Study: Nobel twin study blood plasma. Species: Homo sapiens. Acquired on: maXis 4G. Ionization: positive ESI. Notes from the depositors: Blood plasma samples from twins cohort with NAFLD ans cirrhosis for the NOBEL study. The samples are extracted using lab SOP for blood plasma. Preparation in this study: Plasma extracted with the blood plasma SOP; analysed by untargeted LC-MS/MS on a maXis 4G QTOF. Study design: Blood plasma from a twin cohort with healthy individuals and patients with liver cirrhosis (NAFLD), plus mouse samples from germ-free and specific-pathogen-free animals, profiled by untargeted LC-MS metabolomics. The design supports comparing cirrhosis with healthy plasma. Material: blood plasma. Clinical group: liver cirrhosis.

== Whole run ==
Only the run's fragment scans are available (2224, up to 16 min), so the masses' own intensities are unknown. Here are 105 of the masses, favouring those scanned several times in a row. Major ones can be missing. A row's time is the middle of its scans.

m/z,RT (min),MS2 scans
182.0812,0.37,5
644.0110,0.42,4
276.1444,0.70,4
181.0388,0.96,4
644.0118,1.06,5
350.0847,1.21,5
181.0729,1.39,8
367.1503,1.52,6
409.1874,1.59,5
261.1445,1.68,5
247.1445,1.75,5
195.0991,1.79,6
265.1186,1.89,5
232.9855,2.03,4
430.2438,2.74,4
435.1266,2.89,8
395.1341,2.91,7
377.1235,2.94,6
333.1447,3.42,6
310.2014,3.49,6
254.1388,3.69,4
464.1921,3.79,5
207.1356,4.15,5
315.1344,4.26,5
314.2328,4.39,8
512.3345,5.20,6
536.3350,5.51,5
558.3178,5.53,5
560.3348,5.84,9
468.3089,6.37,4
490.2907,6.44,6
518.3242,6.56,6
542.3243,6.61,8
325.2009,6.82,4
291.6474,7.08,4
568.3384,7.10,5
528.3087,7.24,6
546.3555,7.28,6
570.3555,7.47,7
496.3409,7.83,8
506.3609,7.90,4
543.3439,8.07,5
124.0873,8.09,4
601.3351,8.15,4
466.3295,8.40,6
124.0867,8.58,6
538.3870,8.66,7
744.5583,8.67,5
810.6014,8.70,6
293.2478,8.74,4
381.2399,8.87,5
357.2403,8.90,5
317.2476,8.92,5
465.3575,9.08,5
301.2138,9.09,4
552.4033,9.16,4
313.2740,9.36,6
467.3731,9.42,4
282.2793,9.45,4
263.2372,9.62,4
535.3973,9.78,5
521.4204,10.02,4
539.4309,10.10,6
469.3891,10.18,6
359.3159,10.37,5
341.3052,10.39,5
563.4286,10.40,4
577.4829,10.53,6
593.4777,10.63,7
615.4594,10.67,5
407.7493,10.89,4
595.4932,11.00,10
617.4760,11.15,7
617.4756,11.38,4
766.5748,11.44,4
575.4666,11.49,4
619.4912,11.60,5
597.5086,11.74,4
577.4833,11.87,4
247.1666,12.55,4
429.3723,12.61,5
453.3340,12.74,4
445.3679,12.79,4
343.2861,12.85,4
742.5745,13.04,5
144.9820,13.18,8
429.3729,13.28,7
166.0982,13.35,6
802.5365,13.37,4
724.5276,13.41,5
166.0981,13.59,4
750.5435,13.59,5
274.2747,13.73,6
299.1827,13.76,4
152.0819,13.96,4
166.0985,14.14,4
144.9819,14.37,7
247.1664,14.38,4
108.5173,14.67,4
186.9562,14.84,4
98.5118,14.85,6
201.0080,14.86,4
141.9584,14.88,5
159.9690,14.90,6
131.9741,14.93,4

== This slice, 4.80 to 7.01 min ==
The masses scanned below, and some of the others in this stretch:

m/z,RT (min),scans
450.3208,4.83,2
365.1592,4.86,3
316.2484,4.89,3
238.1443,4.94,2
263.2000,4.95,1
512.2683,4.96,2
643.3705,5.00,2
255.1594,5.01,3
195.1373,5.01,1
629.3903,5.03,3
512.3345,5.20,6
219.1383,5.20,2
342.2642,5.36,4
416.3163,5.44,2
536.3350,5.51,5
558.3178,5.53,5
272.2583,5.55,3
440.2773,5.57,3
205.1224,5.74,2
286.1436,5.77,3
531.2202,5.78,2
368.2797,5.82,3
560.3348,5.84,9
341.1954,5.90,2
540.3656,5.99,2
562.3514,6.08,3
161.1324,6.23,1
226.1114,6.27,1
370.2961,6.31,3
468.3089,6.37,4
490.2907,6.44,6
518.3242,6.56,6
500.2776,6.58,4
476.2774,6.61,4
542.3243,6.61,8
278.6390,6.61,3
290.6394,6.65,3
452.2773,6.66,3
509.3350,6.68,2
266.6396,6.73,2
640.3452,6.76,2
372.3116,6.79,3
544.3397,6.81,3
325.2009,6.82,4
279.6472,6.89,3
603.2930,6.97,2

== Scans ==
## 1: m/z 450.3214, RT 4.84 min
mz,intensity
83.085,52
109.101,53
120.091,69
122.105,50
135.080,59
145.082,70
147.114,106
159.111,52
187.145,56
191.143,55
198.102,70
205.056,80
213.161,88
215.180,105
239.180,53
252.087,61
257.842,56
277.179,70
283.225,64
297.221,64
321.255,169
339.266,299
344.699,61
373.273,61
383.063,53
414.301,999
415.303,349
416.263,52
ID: [M+H]+ of C26H43NO5; best candidate, uncertain: glycodeoxycholic acid, CC(CCC(=O)NCC(=O)O)C1CCC2C3CCC4CC(O)CCC4(C)C3CC(O)C12C.
Possible structures for C26H43NO5 [M+H]+ (probability):
glycodeoxycholic acid, CC(CCC(=O)NCC(=O)O)C1CCC2C3CCC4CC(O)CCC4(C)C3CC(O)C12C: 0.56
Glycohyodeoxycholic acid, CC(CCC(=O)NCC(=O)O)C1CCC2C3CC(O)C4CC(O)CCC4(C)C3CCC12C: 0.09
none of these: 0.35
Assigned peaks:
m/z 83.085 C6H11+
m/z 109.101 C8H13+
m/z 135.080 C9H11O+
m/z 191.143 C13H19O+
m/z 215.180 C16H23+
m/z 239.180 C18H23+
m/z 252.087 C12H14NO5+
m/z 277.179 C17H25O3+
m/z 373.273 C24H37O3+ loss of C2H7NO2
m/z 414.301 C26H40NO3+ loss of 2 H2O

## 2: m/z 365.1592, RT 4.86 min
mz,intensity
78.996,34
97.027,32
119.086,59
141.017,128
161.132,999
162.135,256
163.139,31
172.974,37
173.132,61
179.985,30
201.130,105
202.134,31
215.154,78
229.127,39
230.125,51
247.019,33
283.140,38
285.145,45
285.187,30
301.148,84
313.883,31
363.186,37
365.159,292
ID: Tentative composition C19H25O7+.
Assigned peaks:
m/z 119.086 C9H11+
m/z 161.132 C12H17+
m/z 173.132 C13H17+
m/z 365.159 precursor

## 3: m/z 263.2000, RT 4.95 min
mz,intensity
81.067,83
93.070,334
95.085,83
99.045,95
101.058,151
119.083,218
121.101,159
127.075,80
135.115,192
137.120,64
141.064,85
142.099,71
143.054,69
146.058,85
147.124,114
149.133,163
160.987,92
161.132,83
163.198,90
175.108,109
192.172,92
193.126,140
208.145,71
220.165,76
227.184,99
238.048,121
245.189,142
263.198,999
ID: Precursor loses H2O to 245.189. Fragments with one fitting formula: 161.132 C12H17+, 149.133 C11H17+, 127.075 C7H11O2+, 121.101 C9H13+, 99.045 C5H7O2+. No formula scored well. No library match.

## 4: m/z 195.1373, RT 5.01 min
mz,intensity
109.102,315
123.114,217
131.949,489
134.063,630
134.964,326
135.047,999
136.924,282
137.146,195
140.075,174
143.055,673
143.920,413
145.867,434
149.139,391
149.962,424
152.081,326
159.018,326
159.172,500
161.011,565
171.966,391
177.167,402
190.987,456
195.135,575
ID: Tentative composition C12H19O2+. Possibly formed in the source.

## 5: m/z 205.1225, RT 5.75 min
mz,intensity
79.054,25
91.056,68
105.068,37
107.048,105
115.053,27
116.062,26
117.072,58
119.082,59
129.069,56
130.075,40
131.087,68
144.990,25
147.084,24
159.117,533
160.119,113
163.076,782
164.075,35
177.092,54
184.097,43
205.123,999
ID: [M+H-H2O]+ of C13H18O3; best candidate, uncertain: 2-Hydroxyibuprofen, CC(C(=O)O)c1ccc(CC(C)(C)O)cc1. The call may need more than this one scan.
Possible structures for C13H18O3 [M+H-H2O]+ (probability):
2-Hydroxyibuprofen, CC(C(=O)O)c1ccc(CC(C)(C)O)cc1: 0.58
none of these: 0.42
Assigned peaks:
m/z 107.048 C7H7O+ loss of C6H10O
m/z 159.117 C12H15+ loss of CH2O2
m/z 163.076 C10H11O2+ loss of C3H6
m/z 205.123 precursor

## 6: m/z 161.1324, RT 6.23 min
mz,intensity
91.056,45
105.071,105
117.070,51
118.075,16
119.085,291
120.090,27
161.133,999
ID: The ion is C12H17+.
Possible structures (probability):
1-[4-(2-methylpropyl)phenyl]ethan-1-ol, CC(C)Cc1ccc(C(C)O)cc1 as [M+H-H2O]+: 0.20
1-ethenyl-4-(2-methylpropyl)benzene, C=Cc1ccc(CC(C)C)cc1 as [M+H]+: 0.03
none of these: 0.77
Assigned peaks:
m/z 105.071 C8H9+ loss of C4H8
m/z 117.070 C9H9+ loss of C3H8
m/z 119.085 C9H11+ loss of C3H6
m/z 161.133 precursor

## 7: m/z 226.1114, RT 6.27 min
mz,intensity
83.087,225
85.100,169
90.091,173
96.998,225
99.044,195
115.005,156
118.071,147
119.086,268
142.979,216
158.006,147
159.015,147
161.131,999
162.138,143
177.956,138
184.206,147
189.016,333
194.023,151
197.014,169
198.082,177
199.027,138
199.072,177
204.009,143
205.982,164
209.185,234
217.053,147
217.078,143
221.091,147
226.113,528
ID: Fragments with one fitting formula: 90.091 C4H12NO+. No formula scored well. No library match.

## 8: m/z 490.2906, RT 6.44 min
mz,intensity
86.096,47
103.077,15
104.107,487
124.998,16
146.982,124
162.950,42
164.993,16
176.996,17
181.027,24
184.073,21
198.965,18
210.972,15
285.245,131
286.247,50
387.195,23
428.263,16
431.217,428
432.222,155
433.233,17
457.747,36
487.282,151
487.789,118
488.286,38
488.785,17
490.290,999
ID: [M+Na]+ of LPC 14:0, C22H46NO7P.
Assigned peaks:
m/z 86.096 C5H12N+
m/z 104.107 C5H14NO+
m/z 146.982 C2H5NaO4P+
m/z 285.245 C20H31N+•
m/z 431.217 C19H37NaO7P+ loss of C3H9N
m/z 490.290 precursor

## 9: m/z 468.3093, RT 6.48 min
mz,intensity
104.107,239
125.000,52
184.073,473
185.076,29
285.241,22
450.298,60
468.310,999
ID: Comes out with scan 8, and together they fit one molecule, C22H46NO7P, as [M+Na]+ there and [M+H]+ here. Level 3: LPC 14:0 | C22H46NO7P | [M+H]+.
Assigned peaks:
m/z 104.107 C5H14NO+
m/z 125.000 C2H6O4P+
m/z 184.073 C5H15NO4P+
m/z 285.241 C17H33O3+
m/z 450.298 C22H45NO6P+ loss of H2O
m/z 468.310 precursor

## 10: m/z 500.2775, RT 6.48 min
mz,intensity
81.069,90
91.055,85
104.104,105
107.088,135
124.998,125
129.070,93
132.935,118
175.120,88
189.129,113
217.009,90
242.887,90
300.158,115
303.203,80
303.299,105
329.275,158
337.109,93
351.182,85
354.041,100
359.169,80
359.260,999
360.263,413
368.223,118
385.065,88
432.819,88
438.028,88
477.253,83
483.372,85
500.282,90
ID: Fragments are those of a lysophosphatidylethanolamine. Mass fits LPE 20:5, C25H42NO7P, as [M+H]+.
Assigned peaks:
m/z 81.069 C6H9+
m/z 91.055 C7H7+
m/z 129.070 C10H9+
m/z 300.158 C11H27NO6P+
m/z 500.282 precursor

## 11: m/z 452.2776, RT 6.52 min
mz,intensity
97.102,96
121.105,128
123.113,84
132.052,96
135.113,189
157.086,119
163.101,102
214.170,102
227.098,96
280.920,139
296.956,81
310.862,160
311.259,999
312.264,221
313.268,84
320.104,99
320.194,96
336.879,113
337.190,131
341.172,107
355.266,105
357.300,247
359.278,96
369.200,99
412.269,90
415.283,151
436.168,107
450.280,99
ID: LPE 16:1, C21H42NO7P, [M+H]+; lysophosphatidylethanolamine by its class-specific fragments.
Assigned peaks:
m/z 97.102 C7H13+
m/z 157.086 C8H13O3+
m/z 311.259 C19H35O3+
m/z 341.172 C14H30O7P+
m/z 357.300 C21H41O4+ loss of H2NO3P

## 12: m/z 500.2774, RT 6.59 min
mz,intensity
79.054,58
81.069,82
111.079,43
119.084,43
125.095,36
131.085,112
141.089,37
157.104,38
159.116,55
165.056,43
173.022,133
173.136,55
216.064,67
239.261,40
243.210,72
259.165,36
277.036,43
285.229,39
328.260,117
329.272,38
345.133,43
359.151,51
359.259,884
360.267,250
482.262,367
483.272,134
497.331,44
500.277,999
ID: [M+H]+ of LPE 20:5, C25H42NO7P (rule-based lipid annotation).
Assigned peaks:
m/z 79.054 C6H7+
m/z 131.085 C10H11+
m/z 173.022 C3H10O6P+
m/z 216.064 C5H15NO6P+
m/z 243.210 C18H27+
m/z 360.267 C19H39NO3P+
m/z 500.277 precursor

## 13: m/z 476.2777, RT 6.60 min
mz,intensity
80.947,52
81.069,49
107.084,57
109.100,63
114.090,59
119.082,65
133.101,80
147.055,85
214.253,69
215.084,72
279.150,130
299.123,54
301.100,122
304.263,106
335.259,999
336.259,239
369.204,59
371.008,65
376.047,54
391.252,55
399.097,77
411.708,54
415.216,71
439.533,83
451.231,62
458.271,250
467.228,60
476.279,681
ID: Level 3: LPE 18:3 | C23H42NO7P | [M+H]+.
Assigned peaks:
m/z 109.100 C8H13+
m/z 133.101 C10H13+
m/z 214.253 C14H32N+
m/z 304.263 C20H34NO+
m/z 335.259 C21H35O3+
m/z 369.204 C16H34O7P+
m/z 476.279 precursor

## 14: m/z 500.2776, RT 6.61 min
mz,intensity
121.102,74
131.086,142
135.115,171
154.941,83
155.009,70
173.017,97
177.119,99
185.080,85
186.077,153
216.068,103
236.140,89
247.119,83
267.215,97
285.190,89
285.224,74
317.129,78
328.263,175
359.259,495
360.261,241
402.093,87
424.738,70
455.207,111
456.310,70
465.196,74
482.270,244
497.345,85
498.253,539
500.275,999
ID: Fragments are those of a lysophosphatidylethanolamine. Mass fits LPE 20:5, C25H42NO7P, as [M+H]+. The chain is known only by its carbons and double bonds.
Assigned peaks:
m/z 121.102 C9H13+
m/z 131.086 C10H11+
m/z 185.080 C9H13O4+
m/z 186.077 C8H12NO4+
m/z 236.140 C10H23NO3P+
m/z 328.263 C22H34NO+
m/z 500.275 precursor

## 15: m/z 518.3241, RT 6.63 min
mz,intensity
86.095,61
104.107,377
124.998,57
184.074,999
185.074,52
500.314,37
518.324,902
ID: Level 3: LPC 18:3 | C26H48NO7P | [M+H]+.
Assigned peaks:
m/z 104.107 C5H14NO+
m/z 184.074 C5H15NO4P+
m/z 518.324 precursor

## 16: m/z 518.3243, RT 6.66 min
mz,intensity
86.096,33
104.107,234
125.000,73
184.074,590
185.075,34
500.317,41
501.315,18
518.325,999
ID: Fragments are those of a lysophosphatidylcholine. Mass fits LPC 18:3, C26H48NO7P, as [M+H]+.
Assigned peaks:
m/z 86.096 C5H12N+
m/z 104.107 C5H14NO+
m/z 125.000 C2H6O4P+
m/z 184.074 C5H15NO4P+
m/z 518.325 precursor

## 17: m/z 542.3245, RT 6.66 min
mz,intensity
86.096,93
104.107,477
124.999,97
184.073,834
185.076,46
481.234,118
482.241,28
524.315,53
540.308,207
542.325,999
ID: Level 3: LPC 20:5 | C28H48NO7P | [M+H]+.
Assigned peaks:
m/z 86.096 C5H12N+
m/z 104.107 C5H14NO+
m/z 124.999 C2H6O4P+
m/z 184.073 C5H15NO4P+
m/z 524.315 C28H47NO6P+ loss of H2O
m/z 542.325 precursor

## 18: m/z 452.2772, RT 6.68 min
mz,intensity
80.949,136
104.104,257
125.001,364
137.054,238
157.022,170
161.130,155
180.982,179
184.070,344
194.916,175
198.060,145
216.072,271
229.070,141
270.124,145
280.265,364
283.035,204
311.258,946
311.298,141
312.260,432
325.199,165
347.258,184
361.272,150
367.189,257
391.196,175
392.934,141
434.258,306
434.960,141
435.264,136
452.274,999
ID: Formula only (level 4): ion C21H43NO7P+; adduct uncertain.
Assigned peaks:
m/z 311.258 C19H35O3+
m/z 367.189 C16H32O7P+ loss of C5H11N
m/z 452.274 precursor

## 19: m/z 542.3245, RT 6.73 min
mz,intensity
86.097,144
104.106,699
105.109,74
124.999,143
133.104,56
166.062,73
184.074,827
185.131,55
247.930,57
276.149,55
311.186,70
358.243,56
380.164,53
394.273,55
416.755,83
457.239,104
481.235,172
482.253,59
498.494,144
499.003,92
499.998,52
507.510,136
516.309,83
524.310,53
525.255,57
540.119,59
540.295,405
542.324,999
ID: [M+H]+ of LPC 20:5, C28H48NO7P (rule-based lipid annotation).
Assigned peaks:
m/z 86.097 C5H12N+
m/z 104.106 C5H14NO+
m/z 124.999 C2H6O4P+
m/z 166.062 C5H13NO3P+
m/z 184.074 C5H15NO4P+
m/z 185.131 C14H17+
m/z 394.273 C26H36NO2+
m/z 516.309 C26H47NO7P+ loss of C2H2
m/z 542.324 precursor

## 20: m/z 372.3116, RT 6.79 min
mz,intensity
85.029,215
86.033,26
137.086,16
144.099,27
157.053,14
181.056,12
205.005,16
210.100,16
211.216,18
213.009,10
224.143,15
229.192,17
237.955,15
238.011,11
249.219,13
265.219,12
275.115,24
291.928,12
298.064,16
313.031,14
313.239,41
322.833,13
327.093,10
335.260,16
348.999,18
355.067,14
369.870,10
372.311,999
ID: The ion is C21H42NO4+.
Assigned peaks:
m/z 85.029 C4H5O2+
m/z 372.311 precursor

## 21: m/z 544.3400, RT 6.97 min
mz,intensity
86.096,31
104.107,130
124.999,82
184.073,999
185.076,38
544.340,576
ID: Lipid: LPC 20:4 (C28H50NO7P, [M+H]+).
Assigned peaks:
m/z 104.107 C5H14NO+
m/z 124.999 C2H6O4P+
m/z 184.073 C5H15NO4P+
m/z 544.340 precursor

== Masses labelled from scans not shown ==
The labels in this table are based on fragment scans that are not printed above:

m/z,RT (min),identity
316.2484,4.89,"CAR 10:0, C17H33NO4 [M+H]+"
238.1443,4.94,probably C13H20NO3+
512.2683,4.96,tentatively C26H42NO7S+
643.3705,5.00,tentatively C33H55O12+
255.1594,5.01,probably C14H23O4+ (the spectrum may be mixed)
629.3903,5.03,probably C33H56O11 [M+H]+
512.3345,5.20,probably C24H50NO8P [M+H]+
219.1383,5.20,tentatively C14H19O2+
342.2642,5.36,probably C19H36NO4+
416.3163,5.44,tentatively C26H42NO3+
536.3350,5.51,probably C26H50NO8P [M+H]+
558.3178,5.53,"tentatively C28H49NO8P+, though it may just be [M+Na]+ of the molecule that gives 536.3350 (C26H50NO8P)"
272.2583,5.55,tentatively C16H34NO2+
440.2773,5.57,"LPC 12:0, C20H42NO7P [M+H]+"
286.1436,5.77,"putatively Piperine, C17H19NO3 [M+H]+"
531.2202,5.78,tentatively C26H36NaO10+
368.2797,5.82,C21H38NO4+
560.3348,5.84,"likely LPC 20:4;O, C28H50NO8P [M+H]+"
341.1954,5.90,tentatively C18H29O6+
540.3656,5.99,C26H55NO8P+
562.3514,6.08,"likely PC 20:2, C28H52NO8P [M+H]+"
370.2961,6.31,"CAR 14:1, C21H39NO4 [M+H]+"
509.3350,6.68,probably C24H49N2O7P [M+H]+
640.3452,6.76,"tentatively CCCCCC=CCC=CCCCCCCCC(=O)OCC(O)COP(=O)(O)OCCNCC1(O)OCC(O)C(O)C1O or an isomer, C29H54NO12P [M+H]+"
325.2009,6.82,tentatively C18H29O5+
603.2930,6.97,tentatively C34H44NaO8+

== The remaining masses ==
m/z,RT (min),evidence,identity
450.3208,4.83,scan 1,"tentatively glycodeoxycholic acid, C26H43NO5 [M+H]+"
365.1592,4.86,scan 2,tentatively C19H25O7+
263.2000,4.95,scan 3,unlabelled
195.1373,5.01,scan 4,tentatively C12H19O2+
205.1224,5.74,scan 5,"tentatively 2-Hydroxyibuprofen, C13H18O3 [M+H-H2O]+"
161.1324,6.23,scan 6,C12H17+
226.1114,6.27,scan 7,unlabelled
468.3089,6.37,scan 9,"LPC 14:0, C22H46NO7P [M+H]+"
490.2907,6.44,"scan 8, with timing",probably [M+Na]+ of the molecule that gives 468.3089 (LPC 14:0)
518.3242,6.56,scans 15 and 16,"LPC 18:3, C26H48NO7P [M+H]+"
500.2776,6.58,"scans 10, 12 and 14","LPE 20:5, C25H42NO7P [M+H]+"
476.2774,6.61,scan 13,"LPE 18:3, C23H42NO7P [M+H]+"
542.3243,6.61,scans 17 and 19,"LPC 20:5, C28H48NO7P [M+H]+"
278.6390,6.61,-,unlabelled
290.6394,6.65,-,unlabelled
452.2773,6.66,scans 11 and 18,"LPE 16:1, C21H42NO7P [M+H]+"
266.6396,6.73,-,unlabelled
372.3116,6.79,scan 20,C21H42NO4+
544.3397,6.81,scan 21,"LPC 20:4, C28H50NO7P [M+H]+"
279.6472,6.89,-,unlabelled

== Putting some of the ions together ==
- At 6.37 min, 2 masses probably come from one molecule, LPC 14:0 (C22H46NO7P): 468.3089 [M+H]+ and 490.2907 [M+Na]+.